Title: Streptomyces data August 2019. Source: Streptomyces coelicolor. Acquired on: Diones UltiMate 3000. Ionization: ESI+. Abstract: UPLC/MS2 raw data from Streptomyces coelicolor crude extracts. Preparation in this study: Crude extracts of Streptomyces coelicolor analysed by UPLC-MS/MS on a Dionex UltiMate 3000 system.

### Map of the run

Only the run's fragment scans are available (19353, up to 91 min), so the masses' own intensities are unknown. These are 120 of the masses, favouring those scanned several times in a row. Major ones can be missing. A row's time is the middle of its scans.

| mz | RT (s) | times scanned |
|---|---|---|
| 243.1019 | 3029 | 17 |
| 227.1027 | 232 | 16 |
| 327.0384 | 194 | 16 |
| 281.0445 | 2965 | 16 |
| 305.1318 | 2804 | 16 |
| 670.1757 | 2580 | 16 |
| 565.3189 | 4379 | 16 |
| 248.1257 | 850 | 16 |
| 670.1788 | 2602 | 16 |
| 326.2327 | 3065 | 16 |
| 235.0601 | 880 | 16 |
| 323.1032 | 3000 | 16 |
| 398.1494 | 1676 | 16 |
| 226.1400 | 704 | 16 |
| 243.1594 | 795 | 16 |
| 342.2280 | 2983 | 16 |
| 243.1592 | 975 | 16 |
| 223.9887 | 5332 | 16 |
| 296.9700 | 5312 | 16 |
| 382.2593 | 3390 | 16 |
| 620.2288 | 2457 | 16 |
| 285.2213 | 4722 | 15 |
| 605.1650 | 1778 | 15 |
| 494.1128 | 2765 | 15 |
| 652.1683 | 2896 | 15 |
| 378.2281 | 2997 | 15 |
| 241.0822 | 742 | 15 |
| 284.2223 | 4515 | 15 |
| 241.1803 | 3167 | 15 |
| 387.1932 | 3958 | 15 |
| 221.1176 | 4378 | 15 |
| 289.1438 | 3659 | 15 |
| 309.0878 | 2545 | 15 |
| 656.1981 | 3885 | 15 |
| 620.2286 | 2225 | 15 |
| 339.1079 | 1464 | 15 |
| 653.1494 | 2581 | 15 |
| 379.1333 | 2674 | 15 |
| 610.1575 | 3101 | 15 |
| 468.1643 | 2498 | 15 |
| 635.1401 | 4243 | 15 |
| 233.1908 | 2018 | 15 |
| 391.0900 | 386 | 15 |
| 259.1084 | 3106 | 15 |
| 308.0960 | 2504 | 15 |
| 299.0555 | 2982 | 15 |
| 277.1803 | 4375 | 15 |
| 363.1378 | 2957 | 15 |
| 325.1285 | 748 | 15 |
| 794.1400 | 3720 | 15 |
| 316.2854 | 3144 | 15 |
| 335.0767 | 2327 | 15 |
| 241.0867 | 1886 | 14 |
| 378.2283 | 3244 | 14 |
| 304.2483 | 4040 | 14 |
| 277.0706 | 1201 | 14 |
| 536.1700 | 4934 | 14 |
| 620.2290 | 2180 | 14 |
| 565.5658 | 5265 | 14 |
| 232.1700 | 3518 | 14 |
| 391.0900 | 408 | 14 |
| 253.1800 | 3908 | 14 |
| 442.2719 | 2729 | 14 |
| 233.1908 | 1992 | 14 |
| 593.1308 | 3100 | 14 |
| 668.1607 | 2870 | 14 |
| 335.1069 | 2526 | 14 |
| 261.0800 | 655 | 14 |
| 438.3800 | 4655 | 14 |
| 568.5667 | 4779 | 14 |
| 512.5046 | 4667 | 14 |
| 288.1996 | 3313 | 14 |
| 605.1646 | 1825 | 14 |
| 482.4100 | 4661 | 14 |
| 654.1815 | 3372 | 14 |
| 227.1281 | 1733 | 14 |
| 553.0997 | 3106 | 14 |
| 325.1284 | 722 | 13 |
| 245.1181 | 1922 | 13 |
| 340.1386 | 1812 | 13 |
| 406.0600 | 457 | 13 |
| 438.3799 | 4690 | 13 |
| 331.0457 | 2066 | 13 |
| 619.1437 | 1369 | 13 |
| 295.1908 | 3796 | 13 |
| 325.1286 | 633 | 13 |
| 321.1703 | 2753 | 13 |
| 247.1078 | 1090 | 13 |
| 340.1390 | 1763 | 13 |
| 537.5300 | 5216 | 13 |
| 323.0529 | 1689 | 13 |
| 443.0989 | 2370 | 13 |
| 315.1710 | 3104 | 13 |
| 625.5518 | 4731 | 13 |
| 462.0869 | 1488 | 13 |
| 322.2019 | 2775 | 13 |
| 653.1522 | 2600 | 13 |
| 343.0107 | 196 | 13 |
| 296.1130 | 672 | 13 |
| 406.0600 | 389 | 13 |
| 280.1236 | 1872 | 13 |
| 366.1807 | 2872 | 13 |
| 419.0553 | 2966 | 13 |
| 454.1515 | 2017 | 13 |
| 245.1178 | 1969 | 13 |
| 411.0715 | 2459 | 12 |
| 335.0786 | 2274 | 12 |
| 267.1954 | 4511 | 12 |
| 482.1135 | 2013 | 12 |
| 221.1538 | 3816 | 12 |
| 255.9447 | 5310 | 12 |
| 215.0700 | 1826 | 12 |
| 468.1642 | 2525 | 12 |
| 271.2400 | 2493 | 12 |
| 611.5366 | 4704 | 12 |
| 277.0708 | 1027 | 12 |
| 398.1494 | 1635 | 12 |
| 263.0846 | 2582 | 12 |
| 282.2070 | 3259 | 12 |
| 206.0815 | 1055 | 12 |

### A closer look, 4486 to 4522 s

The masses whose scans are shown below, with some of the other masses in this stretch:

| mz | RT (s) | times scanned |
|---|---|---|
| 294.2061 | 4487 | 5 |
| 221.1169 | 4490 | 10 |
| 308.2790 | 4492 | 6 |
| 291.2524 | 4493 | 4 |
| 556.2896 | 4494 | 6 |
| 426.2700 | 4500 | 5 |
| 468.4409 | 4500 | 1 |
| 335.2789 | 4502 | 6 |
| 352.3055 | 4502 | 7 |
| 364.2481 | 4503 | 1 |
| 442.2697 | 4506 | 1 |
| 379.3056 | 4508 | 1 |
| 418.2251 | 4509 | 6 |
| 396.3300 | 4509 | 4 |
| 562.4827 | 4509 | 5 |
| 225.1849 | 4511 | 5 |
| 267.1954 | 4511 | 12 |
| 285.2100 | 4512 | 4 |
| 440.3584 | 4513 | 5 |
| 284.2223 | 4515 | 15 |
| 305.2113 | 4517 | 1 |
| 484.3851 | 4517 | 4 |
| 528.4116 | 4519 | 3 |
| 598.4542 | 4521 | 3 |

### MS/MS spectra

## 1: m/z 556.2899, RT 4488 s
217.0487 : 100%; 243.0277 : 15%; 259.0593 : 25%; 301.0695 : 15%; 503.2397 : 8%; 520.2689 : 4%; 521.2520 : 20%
Candidate ion formulas, none certain: C31H42NO8+ 0.60. Under C31H42NO8+: assigned product ions: 521.2520 C31H37O7+, 520.2689 C31H38NO6+, 503.2397 C31H35O6+, 301.0695 C16H13O6+, 259.0593 C14H11O5+, 243.0277 C13H7O5+, 217.0487 C12H9O4+. Mass differences fit H2O + NH3 to 521.2520.

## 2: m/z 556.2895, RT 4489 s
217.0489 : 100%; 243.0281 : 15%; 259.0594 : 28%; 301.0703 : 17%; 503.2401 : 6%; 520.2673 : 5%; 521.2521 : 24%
Candidate ion formulas, none certain: C31H42NO8+ 0.43; C24H47NO11P+ 0.21. Mass differences fit H2O + NH3 to 521.2521.

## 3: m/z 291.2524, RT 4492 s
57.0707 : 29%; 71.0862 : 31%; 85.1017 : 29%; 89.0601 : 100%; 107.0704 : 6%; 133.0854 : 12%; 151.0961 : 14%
[M+H]+ of C16H34O4; a weak lead is 2-[2-(2-decoxyethoxy)ethoxy]ethanol, CCCCCCCCCCOCCOCCOCCO or something close to it. (p = 0.54). Likely class: Organooxygen compounds.
Assigned peaks:
  m/z 57.0707 C4H9+
  m/z 71.0862 C5H11+
  m/z 85.1017 C6H13+
  m/z 107.0704 C4H11O3+
  m/z 151.0961 C6H15O4+

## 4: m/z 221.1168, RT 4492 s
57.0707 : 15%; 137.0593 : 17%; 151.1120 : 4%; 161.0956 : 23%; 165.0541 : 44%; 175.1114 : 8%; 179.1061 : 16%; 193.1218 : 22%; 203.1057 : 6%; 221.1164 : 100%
Ion formula C13H17O3+; adduct and structure open. (p = 1.00).
Assigned peaks:
  m/z 57.0707 C4H9+
  m/z 137.0593 C8H9O2+
  m/z 151.1120 C10H15O+
  m/z 161.0956 C11H13O+
  m/z 165.0541 C9H9O3+
  m/z 175.1114 C12H15O+
  m/z 179.1061 C11H15O2+
  m/z 193.1218 C12H17O2+
  m/z 203.1057 C13H15O2+
  m/z 221.1164 C13H17O3+ (precursor)

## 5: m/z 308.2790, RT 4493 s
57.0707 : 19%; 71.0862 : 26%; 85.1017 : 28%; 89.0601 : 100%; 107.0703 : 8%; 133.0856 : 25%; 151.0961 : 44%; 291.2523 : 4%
Appears at about the same time as scan 3, and the two masses fit one molecule, C16H34O4, as [M+H]+ there and [M+NH4]+ here. The ion is then C16H38NO4+.
Chance of each structure for C16H34O4 [M+NH4]+:
  2-[2-(2-decoxyethoxy)ethoxy]ethanol, CCCCCCCCCCOCCOCCOCCO, p=0.49
  2-[2-[2-(8-methylnonoxy)ethoxy]ethoxy]ethanol, CC(C)CCCCCCCOCCOCCOCCO, p=0.14
  2-[2-[2-(3-methylnonoxy)ethoxy]ethoxy]ethanol, CCCCCCC(C)CCOCCOCCOCCO, p=0.06
  2-[2-[2-(7-methylnonoxy)ethoxy]ethoxy]ethanol, CCC(C)CCCCCCOCCOCCOCCO, p=0.04
  something else, p=0.27
Assigned peaks:
  m/z 57.0707 C4H9+
  m/z 71.0862 C5H11+
  m/z 85.1017 C6H13+
  m/z 107.0703 C4H11O3+
  m/z 151.0961 C6H15O4+
  m/z 291.2523 C16H35O4+

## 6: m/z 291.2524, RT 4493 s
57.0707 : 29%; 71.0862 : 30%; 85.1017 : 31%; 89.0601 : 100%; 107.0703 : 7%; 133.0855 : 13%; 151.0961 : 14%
[M+H]+ of C16H34O4; a weak lead is 2-[2-(2-decoxyethoxy)ethoxy]ethanol, CCCCCCCCCCOCCOCCOCCO or something close to it. (p = 0.54). Likely class: Organooxygen compounds.
Assigned peaks:
  m/z 57.0707 C4H9+
  m/z 71.0862 C5H11+
  m/z 85.1017 C6H13+
  m/z 107.0703 C4H11O3+
  m/z 151.0961 C6H15O4+

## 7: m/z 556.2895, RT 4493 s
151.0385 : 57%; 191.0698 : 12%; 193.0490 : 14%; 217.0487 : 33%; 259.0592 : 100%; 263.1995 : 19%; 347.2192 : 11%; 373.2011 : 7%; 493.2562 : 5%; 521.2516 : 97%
Candidate ion formulas, none certain: C31H42NO8+ 0.76. Under C31H42NO8+: assigned product ions: 521.2516 C31H37O7+, 493.2562 C30H37O6+, 373.2011 C22H29O5+, 347.2192 C21H31O4+, 263.1995 C17H27O2+, 259.0592 C14H11O5+, 217.0487 C12H9O4+, 193.0490 C10H9O4+, 191.0698 C11H11O3+, 151.0385 C8H7O3+. Mass differences fit H2O + NH3 to 521.2516.

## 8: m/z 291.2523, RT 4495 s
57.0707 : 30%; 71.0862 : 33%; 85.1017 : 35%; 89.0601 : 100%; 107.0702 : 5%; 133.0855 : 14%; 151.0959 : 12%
[M+H]+ of C16H34O4; a weak lead is 2-[2-(2-decoxyethoxy)ethoxy]ethanol, CCCCCCCCCCOCCOCCOCCO or something close to it. (p = 0.54). Likely class: Organooxygen compounds.
Assigned peaks:
  m/z 57.0707 C4H9+
  m/z 71.0862 C5H11+
  m/z 85.1017 C6H13+
  m/z 107.0702 C4H11O3+
  m/z 151.0959 C6H15O4+

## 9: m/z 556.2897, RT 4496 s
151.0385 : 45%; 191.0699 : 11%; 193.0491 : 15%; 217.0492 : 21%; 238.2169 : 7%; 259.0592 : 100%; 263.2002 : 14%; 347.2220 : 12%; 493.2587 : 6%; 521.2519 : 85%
Candidate ion formulas, none certain: C31H42NO8+ 0.79. Under C31H42NO8+: fragments: 521.2519 C31H37O7+, 493.2587 C30H37O6+, 347.2220 C21H31O4+, 263.2002 C17H27O2+, 259.0592 C14H11O5+, 238.2169 C15H28NO+, 217.0492 C12H9O4+, 193.0491 C10H9O4+, 191.0699 C11H11O3+, 151.0385 C8H7O3+. Mass differences fit H2O + NH3 to 521.2519.

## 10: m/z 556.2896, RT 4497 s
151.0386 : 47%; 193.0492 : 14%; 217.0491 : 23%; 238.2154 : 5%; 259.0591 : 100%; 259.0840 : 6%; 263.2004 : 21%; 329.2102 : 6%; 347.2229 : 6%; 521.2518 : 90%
Candidate ion formulas, none certain: C31H42NO8+ 0.45. Mass differences fit H2O + NH3 to 521.2518.

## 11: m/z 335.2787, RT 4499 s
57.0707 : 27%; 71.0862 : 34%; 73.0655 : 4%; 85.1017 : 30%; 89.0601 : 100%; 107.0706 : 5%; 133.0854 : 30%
[M+H]+ of C18H38O5; a weak lead is 2-[2-[2-(2-decoxyethoxy)ethoxy]ethoxy]ethanol, CCCCCCCCCCOCCOCCOCCOCCO or something close to it. (p = 0.70). Likely class: Organooxygen compounds.
Assigned peaks:
  m/z 57.0707 C4H9+
  m/z 71.0862 C5H11+
  m/z 73.0655 C4H9O+
  m/z 85.1017 C6H13+
  m/z 107.0706 C4H11O3+

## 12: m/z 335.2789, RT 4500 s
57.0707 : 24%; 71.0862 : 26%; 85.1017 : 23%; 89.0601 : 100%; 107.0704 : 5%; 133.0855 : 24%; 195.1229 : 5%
[M+H]+ of C18H38O5; a weak lead is 2-[2-[2-(2-decoxyethoxy)ethoxy]ethoxy]ethanol, CCCCCCCCCCOCCOCCOCCOCCO or something close to it. (p = 0.70).
Assigned peaks:
  m/z 57.0707 C4H9+
  m/z 71.0862 C5H11+
  m/z 85.1017 C6H13+
  m/z 107.0704 C4H11O3+
  m/z 195.1229 C8H19O5+

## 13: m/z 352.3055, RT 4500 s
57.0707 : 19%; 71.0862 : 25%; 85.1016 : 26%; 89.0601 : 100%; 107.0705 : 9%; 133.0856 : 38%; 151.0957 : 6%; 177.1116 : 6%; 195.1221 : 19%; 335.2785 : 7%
Comes out with scan 11, and together they fit one molecule, C18H38O5, as [M+H]+ there and [M+NH4]+ here. The ion is then C18H42NO5+.
Chance of each structure for C18H38O5 [M+NH4]+:
  2-[2-[2-(2-decoxyethoxy)ethoxy]ethoxy]ethanol, CCCCCCCCCCOCCOCCOCCOCCO, p=0.37
  2-[2-[2-[2-(8-methylnonoxy)ethoxy]ethoxy]ethoxy]ethanol, CC(C)CCCCCCCOCCOCCOCCOCCO, p=0.05
  something else, p=0.58
Assigned peaks:
  m/z 57.0707 C4H9+
  m/z 71.0862 C5H11+
  m/z 85.1016 C6H13+
  m/z 107.0705 C4H11O3+
  m/z 151.0957 C6H15O4+
  m/z 195.1221 C8H19O5+
  m/z 335.2785 C18H39O5+

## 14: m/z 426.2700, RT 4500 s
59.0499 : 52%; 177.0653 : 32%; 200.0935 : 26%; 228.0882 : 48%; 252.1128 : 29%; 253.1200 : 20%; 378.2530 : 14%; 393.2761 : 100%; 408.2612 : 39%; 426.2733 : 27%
Low-mass fragments fit 59.0499 C3H7O+.

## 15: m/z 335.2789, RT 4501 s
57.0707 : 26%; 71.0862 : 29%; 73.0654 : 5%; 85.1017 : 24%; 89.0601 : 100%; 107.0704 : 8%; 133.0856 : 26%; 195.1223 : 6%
[M+H]+ of C18H38O5; a weak lead is 2-[2-[2-(2-decoxyethoxy)ethoxy]ethoxy]ethanol, CCCCCCCCCCOCCOCCOCCOCCO or something close to it. (p = 0.70).
Assigned peaks:
  m/z 57.0707 C4H9+
  m/z 71.0862 C5H11+
  m/z 73.0654 C4H9O+
  m/z 85.1017 C6H13+
  m/z 107.0704 C4H11O3+
  m/z 195.1223 C8H19O5+

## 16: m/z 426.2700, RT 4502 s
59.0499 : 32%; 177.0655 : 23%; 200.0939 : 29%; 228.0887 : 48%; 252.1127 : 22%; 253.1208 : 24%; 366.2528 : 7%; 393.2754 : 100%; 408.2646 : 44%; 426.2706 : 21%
Low-mass fragments fit 59.0499 C3H7O+.

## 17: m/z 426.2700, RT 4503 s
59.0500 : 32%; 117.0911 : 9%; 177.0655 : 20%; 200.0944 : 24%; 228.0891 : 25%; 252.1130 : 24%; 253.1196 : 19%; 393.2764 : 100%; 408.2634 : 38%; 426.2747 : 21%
Low-mass fragments fit 117.0911 C6H13O2+, 59.0500 C3H7O+.

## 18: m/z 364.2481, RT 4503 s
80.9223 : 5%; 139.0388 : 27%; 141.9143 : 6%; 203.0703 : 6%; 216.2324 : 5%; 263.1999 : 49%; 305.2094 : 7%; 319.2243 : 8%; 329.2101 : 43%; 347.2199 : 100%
Ion formula C21H34NO4+; adduct and structure open. (p = 0.99).
Assigned peaks:
  m/z 139.0388 C7H7O3+
  m/z 216.2324 C13H30NO+
  m/z 263.1999 C17H27O2+
  m/z 305.2094 C19H29O3+
  m/z 329.2101 C21H29O3+
  m/z 347.2199 C21H31O4+

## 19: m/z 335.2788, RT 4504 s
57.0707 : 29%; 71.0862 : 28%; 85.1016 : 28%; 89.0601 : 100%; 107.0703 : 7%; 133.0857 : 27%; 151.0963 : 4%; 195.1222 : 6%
[M+H]+ of C18H38O5; a weak lead is 2-[2-[2-(2-decoxyethoxy)ethoxy]ethoxy]ethanol, CCCCCCCCCCOCCOCCOCCOCCO or something close to it. (p = 0.70). Likely class: Organooxygen compounds.
Assigned peaks:
  m/z 57.0707 C4H9+
  m/z 71.0862 C5H11+
  m/z 85.1016 C6H13+
  m/z 107.0703 C4H11O3+
  m/z 151.0963 C6H15O4+
  m/z 195.1222 C8H19O5+

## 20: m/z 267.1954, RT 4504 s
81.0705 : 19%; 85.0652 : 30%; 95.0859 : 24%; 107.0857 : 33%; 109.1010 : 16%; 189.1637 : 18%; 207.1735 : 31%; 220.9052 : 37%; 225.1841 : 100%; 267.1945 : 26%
Ion formula probably C16H27O3+. (p = 0.81).
Assigned peaks:
  m/z 81.0705 C6H9+
  m/z 85.0652 C5H9O+
  m/z 95.0859 C7H11+
  m/z 107.0857 C8H11+
  m/z 109.1010 C8H13+
  m/z 189.1637 C14H21+
  m/z 207.1735 C14H23O+
  m/z 225.1841 C14H25O2+
  m/z 267.1945 C16H27O3+ (precursor)

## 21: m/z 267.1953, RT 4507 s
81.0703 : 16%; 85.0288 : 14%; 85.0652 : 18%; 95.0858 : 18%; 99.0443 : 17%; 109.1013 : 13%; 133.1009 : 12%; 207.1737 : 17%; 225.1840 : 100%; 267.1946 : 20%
Ion formula probably C16H27O3+. (p = 0.81).
Assigned peaks:
  m/z 81.0703 C6H9+
  m/z 85.0288 C4H5O2+
  m/z 85.0652 C5H9O+
  m/z 95.0858 C7H11+
  m/z 99.0443 C5H7O2+
  m/z 109.1013 C8H13+
  m/z 133.1009 C10H13+
  m/z 207.1737 C14H23O+
  m/z 225.1840 C14H25O2+
  m/z 267.1946 C16H27O3+ (precursor)

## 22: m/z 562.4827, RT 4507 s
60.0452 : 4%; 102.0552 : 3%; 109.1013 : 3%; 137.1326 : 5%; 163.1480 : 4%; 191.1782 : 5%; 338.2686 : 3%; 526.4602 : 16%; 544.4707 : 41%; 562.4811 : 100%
Likely formula C35H63NO4 ([M+H]+, ion C35H64NO4+). (p = 0.98).
Chance of each structure for C35H63NO4 [M+H]+:
  35-aminobacteriohopane-31,32,33,34-tetrol, CC(CC(O)C(O)C(O)C(O)CN)C1CCC2(C)C1CCC1(C)C2CCC2C3(C)CCCC(C)(C)C3CCC21C, p=0.16
  CC(C(O)C(O)C(O)C(O)CN)C1CCC2(C)C1CCC1(C)C2CCC2C3(C)CCC(C)C(C)(C)C3CCC21C (in silico), p=0.05
  something else, p=0.79
Assigned peaks:
  m/z 60.0452 C2H6NO+
  m/z 102.0552 C4H8NO2+
  m/z 109.1013 C8H13+
  m/z 137.1326 C10H17+
  m/z 163.1480 C12H19+
  m/z 191.1782 C14H23+
  m/z 338.2686 C20H36NO3+
  m/z 526.4602 C35H60NO2+
  m/z 544.4707 C35H62NO3+
  m/z 562.4811 C35H64NO4+ (precursor)

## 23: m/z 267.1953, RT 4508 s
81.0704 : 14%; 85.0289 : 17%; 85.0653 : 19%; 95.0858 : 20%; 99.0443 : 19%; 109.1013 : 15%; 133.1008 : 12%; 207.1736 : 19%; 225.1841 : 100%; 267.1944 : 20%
Ion formula probably C16H27O3+. (p = 0.81).
Assigned peaks:
  m/z 81.0704 C6H9+
  m/z 85.0289 C4H5O2+
  m/z 85.0653 C5H9O+
  m/z 95.0858 C7H11+
  m/z 99.0443 C5H7O2+
  m/z 109.1013 C8H13+
  m/z 133.1008 C10H13+
  m/z 207.1736 C14H23O+
  m/z 225.1841 C14H25O2+
  m/z 267.1944 C16H27O3+ (precursor)

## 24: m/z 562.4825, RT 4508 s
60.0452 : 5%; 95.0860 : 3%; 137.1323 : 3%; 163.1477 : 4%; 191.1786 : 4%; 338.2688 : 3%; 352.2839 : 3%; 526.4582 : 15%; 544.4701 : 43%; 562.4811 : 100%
Likely formula C35H63NO4 ([M+H]+, ion C35H64NO4+). (p = 0.98).
Chance of each structure for C35H63NO4 [M+H]+:
  35-aminobacteriohopane-31,32,33,34-tetrol, CC(CC(O)C(O)C(O)C(O)CN)C1CCC2(C)C1CCC1(C)C2CCC2C3(C)CCCC(C)(C)C3CCC21C, p=0.16
  CC(C(O)C(O)C(O)C(O)CN)C1CCC2(C)C1CCC1(C)C2CCC2C3(C)CCC(C)C(C)(C)C3CCC21C (in silico), p=0.05
  something else, p=0.79
Assigned peaks:
  m/z 60.0452 C2H6NO+
  m/z 95.0860 C7H11+
  m/z 137.1323 C10H17+
  m/z 163.1477 C12H19+
  m/z 191.1786 C14H23+
  m/z 338.2688 C20H36NO3+
  m/z 352.2839 C21H38NO3+
  m/z 526.4582 C35H60NO2+
  m/z 544.4701 C35H62NO3+
  m/z 562.4811 C35H64NO4+ (precursor)

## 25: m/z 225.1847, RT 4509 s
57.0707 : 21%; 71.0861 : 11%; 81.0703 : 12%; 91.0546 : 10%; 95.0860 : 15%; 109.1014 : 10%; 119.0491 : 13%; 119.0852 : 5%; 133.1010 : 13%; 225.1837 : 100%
Ion formula C14H25O2+; adduct and structure open. (p = 0.99).
Assigned peaks:
  m/z 57.0707 C4H9+
  m/z 71.0861 C5H11+
  m/z 81.0703 C6H9+
  m/z 91.0546 C7H7+
  m/z 95.0860 C7H11+
  m/z 109.1014 C8H13+
  m/z 119.0852 C9H11+
  m/z 225.1837 C14H25O2+ (precursor)

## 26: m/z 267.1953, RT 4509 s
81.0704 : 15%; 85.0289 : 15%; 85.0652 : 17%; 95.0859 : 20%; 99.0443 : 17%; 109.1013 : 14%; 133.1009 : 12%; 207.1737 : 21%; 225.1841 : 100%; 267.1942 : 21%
Ion formula probably C16H27O3+. (p = 0.81).
Assigned peaks:
  m/z 81.0704 C6H9+
  m/z 85.0289 C4H5O2+
  m/z 85.0652 C5H9O+
  m/z 95.0859 C7H11+
  m/z 99.0443 C5H7O2+
  m/z 109.1013 C8H13+
  m/z 133.1009 C10H13+
  m/z 207.1737 C14H23O+
  m/z 225.1841 C14H25O2+
  m/z 267.1942 C16H27O3+ (precursor)

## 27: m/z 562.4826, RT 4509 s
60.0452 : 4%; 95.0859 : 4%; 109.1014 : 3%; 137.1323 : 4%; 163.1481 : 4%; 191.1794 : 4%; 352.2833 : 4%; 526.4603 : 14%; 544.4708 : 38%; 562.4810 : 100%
Likely formula C35H63NO4 ([M+H]+, ion C35H64NO4+). (p = 0.97).
Chance of each structure for C35H63NO4 [M+H]+:
  35-aminobacteriohopane-31,32,33,34-tetrol, CC(CC(O)C(O)C(O)C(O)CN)C1CCC2(C)C1CCC1(C)C2CCC2C3(C)CCCC(C)(C)C3CCC21C, p=0.16
  CC(C(O)C(O)C(O)C(O)CN)C1CCC2(C)C1CCC1(C)C2CCC2C3(C)CCC(C)C(C)(C)C3CCC21C (in silico), p=0.05
  something else, p=0.79
Assigned peaks:
  m/z 60.0452 C2H6NO+
  m/z 95.0859 C7H11+
  m/z 109.1014 C8H13+
  m/z 137.1323 C10H17+
  m/z 163.1481 C12H19+
  m/z 191.1794 C14H23+
  m/z 352.2833 C21H38NO3+
  m/z 526.4603 C35H60NO2+
  m/z 544.4708 C35H62NO3+
  m/z 562.4810 C35H64NO4+ (precursor)

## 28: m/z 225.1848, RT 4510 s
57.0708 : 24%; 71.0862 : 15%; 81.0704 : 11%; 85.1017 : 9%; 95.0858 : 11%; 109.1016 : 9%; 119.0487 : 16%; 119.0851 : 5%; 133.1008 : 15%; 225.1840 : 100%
Ion formula C14H25O2+; adduct and structure open. (p = 0.99).
Assigned peaks:
  m/z 57.0708 C4H9+
  m/z 71.0862 C5H11+
  m/z 81.0704 C6H9+
  m/z 85.1017 C6H13+
  m/z 95.0858 C7H11+
  m/z 109.1016 C8H13+
  m/z 119.0851 C9H11+
  m/z 225.1840 C14H25O2+ (precursor)

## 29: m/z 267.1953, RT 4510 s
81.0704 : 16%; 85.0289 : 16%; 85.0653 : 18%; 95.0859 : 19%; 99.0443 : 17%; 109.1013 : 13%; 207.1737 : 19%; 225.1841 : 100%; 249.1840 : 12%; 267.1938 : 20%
Ion formula probably C16H27O3+. (p = 0.81).
Assigned peaks:
  m/z 81.0704 C6H9+
  m/z 85.0289 C4H5O2+
  m/z 85.0653 C5H9O+
  m/z 95.0859 C7H11+
  m/z 99.0443 C5H7O2+
  m/z 109.1013 C8H13+
  m/z 207.1737 C14H23O+
  m/z 225.1841 C14H25O2+
  m/z 249.1840 C16H25O2+
  m/z 267.1938 C16H27O3+ (precursor)

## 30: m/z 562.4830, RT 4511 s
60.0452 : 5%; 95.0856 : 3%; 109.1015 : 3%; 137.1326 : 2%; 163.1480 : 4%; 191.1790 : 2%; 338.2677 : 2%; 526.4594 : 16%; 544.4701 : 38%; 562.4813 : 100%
Likely formula C35H63NO4 ([M+H]+, ion C35H64NO4+). (p = 0.97).
Chance of each structure for C35H63NO4 [M+H]+:
  35-aminobacteriohopane-31,32,33,34-tetrol, CC(CC(O)C(O)C(O)C(O)CN)C1CCC2(C)C1CCC1(C)C2CCC2C3(C)CCCC(C)(C)C3CCC21C, p=0.16
  CC(C(O)C(O)C(O)C(O)CN)C1CCC2(C)C1CCC1(C)C2CCC2C3(C)CCC(C)C(C)(C)C3CCC21C (in silico), p=0.05
  something else, p=0.79
Assigned peaks:
  m/z 60.0452 C2H6NO+
  m/z 95.0856 C7H11+
  m/z 109.1015 C8H13+
  m/z 137.1326 C10H17+
  m/z 163.1480 C12H19+
  m/z 191.1790 C14H23+
  m/z 338.2677 C20H36NO3+
  m/z 526.4594 C35H60NO2+
  m/z 544.4701 C35H62NO3+
  m/z 562.4813 C35H64NO4+ (precursor)

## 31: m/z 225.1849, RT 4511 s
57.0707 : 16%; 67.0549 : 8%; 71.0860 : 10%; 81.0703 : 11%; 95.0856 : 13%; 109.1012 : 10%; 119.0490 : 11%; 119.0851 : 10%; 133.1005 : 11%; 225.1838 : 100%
Ion formula C14H25O2+; adduct and structure open. (p = 1.00).
Assigned peaks:
  m/z 57.0707 C4H9+
  m/z 67.0549 C5H7+
  m/z 71.0860 C5H11+
  m/z 81.0703 C6H9+
  m/z 95.0856 C7H11+
  m/z 109.1012 C8H13+
  m/z 119.0851 C9H11+
  m/z 225.1838 C14H25O2+ (precursor)

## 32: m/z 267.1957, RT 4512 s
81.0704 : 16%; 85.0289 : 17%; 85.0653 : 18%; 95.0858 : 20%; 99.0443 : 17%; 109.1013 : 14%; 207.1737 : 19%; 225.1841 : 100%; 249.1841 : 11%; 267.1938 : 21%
Ion formula probably C16H27O3+. (p = 0.81).
Assigned peaks:
  m/z 81.0704 C6H9+
  m/z 85.0289 C4H5O2+
  m/z 85.0653 C5H9O+
  m/z 95.0858 C7H11+
  m/z 99.0443 C5H7O2+
  m/z 109.1013 C8H13+
  m/z 207.1737 C14H23O+
  m/z 225.1841 C14H25O2+
  m/z 249.1841 C16H25O2+
  m/z 267.1938 C16H27O3+ (precursor)

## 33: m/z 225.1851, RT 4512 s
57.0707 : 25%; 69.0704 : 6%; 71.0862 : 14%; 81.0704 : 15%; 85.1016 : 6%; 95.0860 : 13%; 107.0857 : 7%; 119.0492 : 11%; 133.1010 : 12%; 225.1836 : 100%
Ion formula C14H25O2+; adduct and structure open. (p = 1.00).
Assigned peaks:
  m/z 57.0707 C4H9+
  m/z 69.0704 C5H9+
  m/z 71.0862 C5H11+
  m/z 81.0704 C6H9+
  m/z 85.1016 C6H13+
  m/z 95.0860 C7H11+
  m/z 107.0857 C8H11+
  m/z 225.1836 C14H25O2+ (precursor)

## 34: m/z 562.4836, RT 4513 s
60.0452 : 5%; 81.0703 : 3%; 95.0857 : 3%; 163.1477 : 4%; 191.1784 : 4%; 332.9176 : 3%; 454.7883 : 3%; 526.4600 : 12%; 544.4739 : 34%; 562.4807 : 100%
Likely formula C35H63NO4 ([M+H]+, ion C35H64NO4+). (p = 0.83).
Chance of each structure for C35H63NO4 [M+H]+:
  35-aminobacteriohopane-31,32,33,34-tetrol, CC(CC(O)C(O)C(O)C(O)CN)C1CCC2(C)C1CCC1(C)C2CCC2C3(C)CCCC(C)(C)C3CCC21C, p=0.37
  CC1(C)CCCC2(C)C1CCC1(C)C2CCC2C3(C)CCC(C(CO)CCC(O)C(O)C(O)CN)C3CCC21C (in silico), p=0.03
  something else, p=0.60
Assigned peaks:
  m/z 60.0452 C2H6NO+
  m/z 81.0703 C6H9+
  m/z 95.0857 C7H11+
  m/z 163.1477 C12H19+
  m/z 191.1784 C14H23+
  m/z 526.4600 C35H60NO2+
  m/z 544.4739 C35H62NO3+
  m/z 562.4807 C35H64NO4+ (precursor)

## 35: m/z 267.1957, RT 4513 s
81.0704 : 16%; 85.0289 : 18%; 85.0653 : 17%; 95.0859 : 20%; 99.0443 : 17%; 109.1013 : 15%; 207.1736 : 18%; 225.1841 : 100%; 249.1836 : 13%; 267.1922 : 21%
Ion formula probably C16H27O3+. (p = 0.81).
Assigned peaks:
  m/z 81.0704 C6H9+
  m/z 85.0289 C4H5O2+
  m/z 85.0653 C5H9O+
  m/z 95.0859 C7H11+
  m/z 99.0443 C5H7O2+
  m/z 109.1013 C8H13+
  m/z 207.1736 C14H23O+
  m/z 225.1841 C14H25O2+
  m/z 249.1836 C16H25O2+
  m/z 267.1922 C16H27O3+ (precursor)

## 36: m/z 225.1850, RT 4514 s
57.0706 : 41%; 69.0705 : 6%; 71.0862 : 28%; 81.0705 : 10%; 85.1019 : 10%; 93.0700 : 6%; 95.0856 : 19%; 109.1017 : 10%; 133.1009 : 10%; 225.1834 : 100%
Ion formula C14H25O2+; adduct and structure open. (p = 1.00).
Assigned peaks:
  m/z 57.0706 C4H9+
  m/z 69.0705 C5H9+
  m/z 71.0862 C5H11+
  m/z 81.0705 C6H9+
  m/z 85.1019 C6H13+
  m/z 93.0700 C7H9+
  m/z 95.0856 C7H11+
  m/z 109.1017 C8H13+
  m/z 225.1834 C14H25O2+ (precursor)

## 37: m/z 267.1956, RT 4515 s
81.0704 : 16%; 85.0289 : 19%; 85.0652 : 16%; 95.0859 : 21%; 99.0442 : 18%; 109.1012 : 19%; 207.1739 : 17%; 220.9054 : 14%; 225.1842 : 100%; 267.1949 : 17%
Ion formula probably C16H27O3+. (p = 0.81).
Assigned peaks:
  m/z 81.0704 C6H9+
  m/z 85.0289 C4H5O2+
  m/z 85.0652 C5H9O+
  m/z 95.0859 C7H11+
  m/z 99.0442 C5H7O2+
  m/z 109.1012 C8H13+
  m/z 207.1739 C14H23O+
  m/z 225.1842 C14H25O2+
  m/z 267.1949 C16H27O3+ (precursor)

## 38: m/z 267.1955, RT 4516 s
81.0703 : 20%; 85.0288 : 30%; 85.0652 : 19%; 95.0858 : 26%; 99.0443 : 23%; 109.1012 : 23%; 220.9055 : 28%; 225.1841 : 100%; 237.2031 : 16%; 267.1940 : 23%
Ion formula probably C16H27O3+. (p = 0.81).
Assigned peaks:
  m/z 81.0703 C6H9+
  m/z 85.0288 C4H5O2+
  m/z 85.0652 C5H9O+
  m/z 95.0858 C7H11+
  m/z 99.0443 C5H7O2+
  m/z 109.1012 C8H13+
  m/z 225.1841 C14H25O2+
  m/z 267.1940 C16H27O3+ (precursor)

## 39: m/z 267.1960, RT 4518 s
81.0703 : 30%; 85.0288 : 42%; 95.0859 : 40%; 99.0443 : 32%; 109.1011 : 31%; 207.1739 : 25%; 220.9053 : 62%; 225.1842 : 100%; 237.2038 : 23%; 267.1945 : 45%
Ion formula probably C16H27O3+. (p = 0.81).
Assigned peaks:
  m/z 81.0703 C6H9+
  m/z 85.0288 C4H5O2+
  m/z 95.0859 C7H11+
  m/z 99.0443 C5H7O2+
  m/z 109.1011 C8H13+
  m/z 207.1739 C14H23O+
  m/z 225.1842 C14H25O2+
  m/z 267.1945 C16H27O3+ (precursor)

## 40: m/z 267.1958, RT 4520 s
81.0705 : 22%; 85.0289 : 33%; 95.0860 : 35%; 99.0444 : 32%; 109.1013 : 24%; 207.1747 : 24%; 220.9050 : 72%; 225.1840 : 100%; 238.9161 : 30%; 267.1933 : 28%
Ion formula C16H27O3+; adduct and structure open. (p = 0.99).
Assigned peaks:
  m/z 81.0705 C6H9+
  m/z 85.0289 C4H5O2+
  m/z 95.0860 C7H11+
  m/z 99.0444 C5H7O2+
  m/z 109.1013 C8H13+
  m/z 207.1747 C14H23O+
  m/z 225.1840 C14H25O2+
  m/z 267.1933 C16H27O3+ (precursor)

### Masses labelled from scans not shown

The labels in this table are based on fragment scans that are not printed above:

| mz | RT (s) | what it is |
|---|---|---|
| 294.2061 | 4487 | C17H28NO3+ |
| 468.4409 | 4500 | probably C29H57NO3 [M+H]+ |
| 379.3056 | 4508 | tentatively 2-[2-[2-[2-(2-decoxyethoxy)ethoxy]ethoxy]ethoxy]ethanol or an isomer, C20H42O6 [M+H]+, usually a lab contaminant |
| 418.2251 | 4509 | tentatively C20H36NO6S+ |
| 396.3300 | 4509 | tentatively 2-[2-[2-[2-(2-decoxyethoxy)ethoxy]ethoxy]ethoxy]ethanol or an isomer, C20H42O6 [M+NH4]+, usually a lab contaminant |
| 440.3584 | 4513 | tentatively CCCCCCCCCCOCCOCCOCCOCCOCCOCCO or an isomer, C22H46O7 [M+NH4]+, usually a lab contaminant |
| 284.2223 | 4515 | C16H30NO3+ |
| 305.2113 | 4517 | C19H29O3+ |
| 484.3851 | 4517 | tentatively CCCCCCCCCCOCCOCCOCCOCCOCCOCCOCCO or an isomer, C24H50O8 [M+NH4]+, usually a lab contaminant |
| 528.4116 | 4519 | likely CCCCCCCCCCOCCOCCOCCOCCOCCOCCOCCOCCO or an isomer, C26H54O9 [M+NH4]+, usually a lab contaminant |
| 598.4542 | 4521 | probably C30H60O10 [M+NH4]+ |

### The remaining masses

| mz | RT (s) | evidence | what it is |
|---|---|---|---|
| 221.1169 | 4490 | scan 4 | C13H17O3+ |
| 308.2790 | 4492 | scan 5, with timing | probably [M+NH4]+ of the molecule that gives 291.2524 (tentatively 2-[2-(2-decoxyethoxy)ethoxy]ethanol or an isomer), usually a lab contaminant |
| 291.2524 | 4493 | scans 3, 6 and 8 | tentatively 2-[2-(2-decoxyethoxy)ethoxy]ethanol or an isomer, C16H34O4 [M+H]+, usually a lab contaminant |
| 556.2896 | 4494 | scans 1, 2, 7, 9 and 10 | not assigned |
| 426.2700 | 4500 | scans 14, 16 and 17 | not assigned |
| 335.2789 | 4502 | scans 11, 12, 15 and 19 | tentatively 2-[2-[2-(2-decoxyethoxy)ethoxy]ethoxy]ethanol or an isomer, C18H38O5 [M+H]+, usually a lab contaminant |
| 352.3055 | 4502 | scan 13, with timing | probably [M+NH4]+ of the molecule that gives 335.2789 (C18H38O5), usually a lab contaminant |
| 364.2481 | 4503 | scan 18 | C21H34NO4+ |
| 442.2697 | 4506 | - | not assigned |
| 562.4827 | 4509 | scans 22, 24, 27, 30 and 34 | probably C35H63NO4 [M+H]+ |
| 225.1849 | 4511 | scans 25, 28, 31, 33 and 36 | C14H25O2+ |
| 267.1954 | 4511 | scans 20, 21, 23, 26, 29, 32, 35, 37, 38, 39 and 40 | tentatively C16H27O3+ |
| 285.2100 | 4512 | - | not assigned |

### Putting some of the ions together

- At 4493 s, 2 masses probably come from one molecule, tentatively 2-[2-(2-decoxyethoxy)ethoxy]ethanol or an isomer (C16H34O4), usually a lab contaminant: 291.2524 [M+H]+ and 308.2790 [M+NH4]+.
- At 4502 s, 2 masses probably come from one molecule, tentatively 2-[2-[2-(2-decoxyethoxy)ethoxy]ethoxy]ethanol or an isomer (C18H38O5), usually a lab contaminant: 335.2789 [M+H]+ and 352.3055 [M+NH4]+.